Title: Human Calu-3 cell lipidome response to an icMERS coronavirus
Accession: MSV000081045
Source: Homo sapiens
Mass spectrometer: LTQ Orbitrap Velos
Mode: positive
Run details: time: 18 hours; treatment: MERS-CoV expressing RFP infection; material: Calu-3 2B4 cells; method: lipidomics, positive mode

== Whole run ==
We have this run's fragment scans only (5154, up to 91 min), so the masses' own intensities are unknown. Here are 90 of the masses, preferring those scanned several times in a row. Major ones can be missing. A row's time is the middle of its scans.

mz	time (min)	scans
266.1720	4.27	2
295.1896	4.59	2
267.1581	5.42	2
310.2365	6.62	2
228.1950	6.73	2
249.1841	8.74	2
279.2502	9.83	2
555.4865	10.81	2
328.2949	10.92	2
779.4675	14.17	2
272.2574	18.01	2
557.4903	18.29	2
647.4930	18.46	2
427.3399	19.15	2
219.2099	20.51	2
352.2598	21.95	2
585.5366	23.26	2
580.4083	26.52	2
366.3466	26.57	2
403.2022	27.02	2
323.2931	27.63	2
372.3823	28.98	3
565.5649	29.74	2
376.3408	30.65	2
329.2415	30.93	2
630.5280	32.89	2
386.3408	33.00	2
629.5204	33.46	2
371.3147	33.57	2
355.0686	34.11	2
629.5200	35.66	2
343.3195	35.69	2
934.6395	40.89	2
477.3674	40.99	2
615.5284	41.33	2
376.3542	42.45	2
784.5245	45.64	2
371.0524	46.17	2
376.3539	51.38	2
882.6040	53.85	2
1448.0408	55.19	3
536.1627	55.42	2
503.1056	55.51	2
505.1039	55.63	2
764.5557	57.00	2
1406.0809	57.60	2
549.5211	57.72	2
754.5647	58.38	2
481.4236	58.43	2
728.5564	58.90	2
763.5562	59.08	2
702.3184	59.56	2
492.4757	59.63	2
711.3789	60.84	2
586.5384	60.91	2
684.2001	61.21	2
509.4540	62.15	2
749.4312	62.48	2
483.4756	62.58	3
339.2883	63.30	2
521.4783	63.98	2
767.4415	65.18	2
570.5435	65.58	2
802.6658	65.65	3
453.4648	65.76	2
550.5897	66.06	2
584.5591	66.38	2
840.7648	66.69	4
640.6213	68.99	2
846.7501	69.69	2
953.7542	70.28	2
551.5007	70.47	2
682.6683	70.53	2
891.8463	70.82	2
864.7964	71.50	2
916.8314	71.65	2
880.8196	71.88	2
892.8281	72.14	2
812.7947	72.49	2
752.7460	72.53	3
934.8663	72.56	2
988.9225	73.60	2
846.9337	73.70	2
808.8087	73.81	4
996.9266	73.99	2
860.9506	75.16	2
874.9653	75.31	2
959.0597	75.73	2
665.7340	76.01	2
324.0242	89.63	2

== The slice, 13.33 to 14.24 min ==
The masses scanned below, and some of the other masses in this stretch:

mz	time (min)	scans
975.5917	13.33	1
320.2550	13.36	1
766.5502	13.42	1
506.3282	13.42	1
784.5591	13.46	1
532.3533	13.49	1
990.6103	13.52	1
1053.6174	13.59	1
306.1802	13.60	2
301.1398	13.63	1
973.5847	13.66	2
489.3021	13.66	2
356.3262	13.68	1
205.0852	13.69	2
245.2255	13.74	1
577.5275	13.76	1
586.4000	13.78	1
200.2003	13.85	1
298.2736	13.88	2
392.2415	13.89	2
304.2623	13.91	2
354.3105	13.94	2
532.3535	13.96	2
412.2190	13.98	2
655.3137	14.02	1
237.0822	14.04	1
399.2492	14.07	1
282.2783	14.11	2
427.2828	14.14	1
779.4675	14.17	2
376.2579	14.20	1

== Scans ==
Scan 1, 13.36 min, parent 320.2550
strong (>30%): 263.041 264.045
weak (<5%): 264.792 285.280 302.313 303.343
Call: Best ion formula, uncertain: C18H35NNaO2+. Another ion of the same compound would help confirm this. Much of the strong signal is not assigned to this ion.

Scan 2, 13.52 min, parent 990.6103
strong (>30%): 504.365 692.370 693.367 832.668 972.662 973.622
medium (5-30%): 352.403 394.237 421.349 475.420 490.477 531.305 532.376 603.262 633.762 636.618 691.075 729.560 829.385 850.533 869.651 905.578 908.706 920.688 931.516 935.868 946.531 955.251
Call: Best ion formula, uncertain: C58H90NO8P2+. Another ion of the same compound would help confirm this.

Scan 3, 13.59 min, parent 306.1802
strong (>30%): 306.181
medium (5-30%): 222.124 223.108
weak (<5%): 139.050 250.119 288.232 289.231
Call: Likely formula C16H23N3O3 ([M+H]+, ion C16H24N3O3+).
Annotated peaks: 139.050 = C6H7N2O2+; 222.124 = C11H16N3O2+ loss of C5H8O; 223.108 = C11H15N2O3+ loss of C5H9N; 306.181 = C16H24N3O3+ (precursor)

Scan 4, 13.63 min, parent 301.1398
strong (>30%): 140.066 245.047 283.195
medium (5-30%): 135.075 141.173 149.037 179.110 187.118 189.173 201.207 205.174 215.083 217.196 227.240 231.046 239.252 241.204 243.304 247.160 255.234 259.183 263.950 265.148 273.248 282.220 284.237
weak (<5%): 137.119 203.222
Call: Best ion formula, uncertain: C16H22NaO4+. Much of the strong signal is not assigned to this ion.

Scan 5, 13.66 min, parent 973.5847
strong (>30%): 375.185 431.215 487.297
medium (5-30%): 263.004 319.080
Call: Best ion formula, uncertain: C58H87O8P2+. A better scan would help confirm this.
Annotated peaks: 375.185 = C18H33O4P2+

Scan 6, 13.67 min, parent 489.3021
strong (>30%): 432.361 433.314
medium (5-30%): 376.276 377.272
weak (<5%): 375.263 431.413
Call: Best ion formula, uncertain: C29H44O4P+. The selected precursor is its M+2 isotope peak.

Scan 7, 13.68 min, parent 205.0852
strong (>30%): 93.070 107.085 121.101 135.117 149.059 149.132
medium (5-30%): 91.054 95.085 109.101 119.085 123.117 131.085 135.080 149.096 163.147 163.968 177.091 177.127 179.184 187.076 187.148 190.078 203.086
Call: Best ion formula, uncertain: C12H13O3+.
Chance of each structure for C12H14O4 [M+H-H2O]+: 4-(4-ethoxyphenyl)-4-oxobutanoic acid, CCOc1ccc(C(=O)CCC(=O)O)cc1 (33%); other (67%)
Annotated peaks: 91.054 = C7H7+; 93.070 = C7H9+; 107.085 = C8H11+ loss of C4H2O3; 119.085 = C9H11+ loss of C3H2O3; 121.101 = C9H13+ loss of C3O3; 131.085 = C10H11+ loss of C2H2O3; 135.080 = C9H11O+ loss of C3H2O2; 149.059 = C9H9O2+ loss of C3H4O; 149.096 = C10H13O+ loss of C2O2; 177.091 = C11H13O2+ loss of CO; 187.076 = C12H11O2+ loss of H2O

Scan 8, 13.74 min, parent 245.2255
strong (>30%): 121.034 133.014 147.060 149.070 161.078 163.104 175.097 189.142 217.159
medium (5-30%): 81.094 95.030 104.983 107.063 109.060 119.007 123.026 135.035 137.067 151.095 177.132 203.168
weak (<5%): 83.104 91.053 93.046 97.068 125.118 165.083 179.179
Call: Ion formula C18H29+; adduct and structure open. A better scan would help confirm this. Much of the strong signal is not assigned to this ion.

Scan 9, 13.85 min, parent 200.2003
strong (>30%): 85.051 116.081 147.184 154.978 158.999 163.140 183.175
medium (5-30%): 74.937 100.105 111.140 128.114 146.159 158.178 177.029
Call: Ion formula C12H26NO+; adduct and structure open. Much of the strong signal is not assigned to this ion.

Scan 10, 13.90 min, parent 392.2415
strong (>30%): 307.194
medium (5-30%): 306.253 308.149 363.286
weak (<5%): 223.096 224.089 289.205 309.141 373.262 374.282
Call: Tentative formulas, best first: C22H34NO5+ 0.47. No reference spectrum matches.

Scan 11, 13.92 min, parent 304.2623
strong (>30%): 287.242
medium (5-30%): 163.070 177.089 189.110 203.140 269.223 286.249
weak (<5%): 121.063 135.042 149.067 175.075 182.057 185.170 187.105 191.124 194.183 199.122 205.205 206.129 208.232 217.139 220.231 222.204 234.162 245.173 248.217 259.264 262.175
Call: Best ion formula, uncertain: C20H34NO+. Much of the strong signal is not assigned to this ion.

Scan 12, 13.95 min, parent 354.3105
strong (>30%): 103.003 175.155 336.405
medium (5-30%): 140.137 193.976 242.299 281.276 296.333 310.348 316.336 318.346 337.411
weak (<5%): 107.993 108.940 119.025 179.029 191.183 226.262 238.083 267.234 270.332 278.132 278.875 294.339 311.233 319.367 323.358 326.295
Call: Likely siloxane background ion. A better scan would help confirm this.

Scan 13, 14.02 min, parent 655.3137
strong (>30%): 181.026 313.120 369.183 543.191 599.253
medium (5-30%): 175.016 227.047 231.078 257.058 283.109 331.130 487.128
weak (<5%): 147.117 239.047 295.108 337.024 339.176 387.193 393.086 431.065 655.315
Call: Mass differences fit C4H8 to 599.253. Tentative formulas, best first: C40H44N2NaO5+ 0.14. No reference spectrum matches.

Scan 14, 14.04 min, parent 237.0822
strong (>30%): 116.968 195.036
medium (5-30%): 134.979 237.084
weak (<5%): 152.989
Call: Likely inorganic or metal-containing ion.

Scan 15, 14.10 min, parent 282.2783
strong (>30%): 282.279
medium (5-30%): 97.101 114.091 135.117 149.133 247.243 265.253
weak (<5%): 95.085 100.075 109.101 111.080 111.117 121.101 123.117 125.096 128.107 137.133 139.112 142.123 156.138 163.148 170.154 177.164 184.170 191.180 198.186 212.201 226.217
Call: Tentatively the lipid FA 18:1 amide (C18H35NO, [M+H]+).
Annotated peaks: 95.085 = C7H11+; 97.101 = C7H13+; 100.075 = C5H10NO+; 109.101 = C8H13+; 111.080 = C7H11O+; 111.117 = C8H15+; 114.091 = C6H12NO+; 121.101 = C9H13+; 123.117 = C9H15+; 125.096 = C8H13O+; 128.107 = C7H14NO+; 135.117 = C10H15+; 137.133 = C10H17+; 139.112 = C9H15O+; 142.123 = C8H16NO+; 149.133 = C11H17+; 156.138 = C9H18NO+; 170.154 = C10H20NO+; 184.170 = C11H22NO+ loss of C7H14; 198.186 = C12H24NO+ loss of C6H12; 212.201 = C13H26NO+ loss of C5H10; 226.217 = C14H28NO+ loss of C4H8; 247.243 = C18H31+ loss of H2O + NH3; 265.253 = C18H33O+ loss of NH3; 282.279 = C18H36NO+ (precursor)

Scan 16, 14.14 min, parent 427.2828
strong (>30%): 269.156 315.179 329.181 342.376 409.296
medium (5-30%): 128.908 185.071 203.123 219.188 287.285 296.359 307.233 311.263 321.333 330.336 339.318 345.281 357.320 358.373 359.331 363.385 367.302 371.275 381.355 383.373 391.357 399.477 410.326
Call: Best ion formula, uncertain: C27H39O4+. A better scan would help confirm this. Much of the strong signal is not assigned to this ion.

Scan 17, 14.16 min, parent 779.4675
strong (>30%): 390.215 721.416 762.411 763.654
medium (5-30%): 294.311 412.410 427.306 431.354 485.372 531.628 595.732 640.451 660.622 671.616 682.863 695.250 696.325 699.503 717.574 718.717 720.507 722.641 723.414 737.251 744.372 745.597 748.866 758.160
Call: Best ion formula, uncertain: C44H68NaO10+. Much of the strong signal is not assigned to this ion.

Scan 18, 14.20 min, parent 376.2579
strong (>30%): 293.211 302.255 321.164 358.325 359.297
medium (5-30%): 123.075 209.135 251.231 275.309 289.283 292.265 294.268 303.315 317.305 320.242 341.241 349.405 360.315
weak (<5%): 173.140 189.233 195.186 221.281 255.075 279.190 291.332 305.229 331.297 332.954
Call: Ion formula C21H34N3O3+; adduct and structure open. A better scan would help confirm this.

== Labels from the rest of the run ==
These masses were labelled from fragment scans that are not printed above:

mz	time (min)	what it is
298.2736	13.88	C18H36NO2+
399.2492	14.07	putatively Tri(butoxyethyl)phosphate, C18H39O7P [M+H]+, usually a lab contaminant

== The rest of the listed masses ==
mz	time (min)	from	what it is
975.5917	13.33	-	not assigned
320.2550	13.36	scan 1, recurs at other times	tentatively C18H35NNaO2+ (the spectrum may be mixed) (perhaps background, or a peak's tail)
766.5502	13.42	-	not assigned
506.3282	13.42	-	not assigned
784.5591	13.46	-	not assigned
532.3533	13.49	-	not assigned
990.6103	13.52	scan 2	tentatively C58H90NO8P2+
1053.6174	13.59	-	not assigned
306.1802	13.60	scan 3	probably C16H23N3O3 [M+H]+
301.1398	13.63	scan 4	tentatively C16H22NaO4+ (the spectrum may be mixed)
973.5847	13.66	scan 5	tentatively C58H87O8P2+
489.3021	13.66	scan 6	perhaps an isotope peak of C29H44O4P+
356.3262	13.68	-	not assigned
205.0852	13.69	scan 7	tentatively C12H13O3+
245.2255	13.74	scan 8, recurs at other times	probably C18H29+ (the spectrum may be mixed) (perhaps background, or a peak's tail)
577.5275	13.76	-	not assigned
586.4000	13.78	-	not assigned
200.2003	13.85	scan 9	probably C12H26NO+ (the spectrum may be mixed)
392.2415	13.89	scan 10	not assigned
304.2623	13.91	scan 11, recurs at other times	tentatively C20H34NO+ (the spectrum may be mixed) (perhaps background, or a peak's tail)
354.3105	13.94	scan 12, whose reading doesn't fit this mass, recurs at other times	not assigned (perhaps background, or a peak's tail)
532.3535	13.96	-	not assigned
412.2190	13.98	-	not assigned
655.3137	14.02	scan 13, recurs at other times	not assigned (perhaps background, or a peak's tail)
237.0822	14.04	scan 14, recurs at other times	probably an inorganic or metal-containing ion (perhaps background, or a peak's tail)
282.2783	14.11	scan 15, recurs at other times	tentatively FA 18:1 amide, C18H35NO [M+H]+, usually a lab contaminant (perhaps background, or a peak's tail)
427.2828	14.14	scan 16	tentatively C27H39O4+ (the spectrum may be mixed)
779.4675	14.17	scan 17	tentatively C44H68NaO10+ (the spectrum may be mixed)
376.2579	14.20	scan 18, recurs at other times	probably C21H34N3O3+ (perhaps background, or a peak's tail)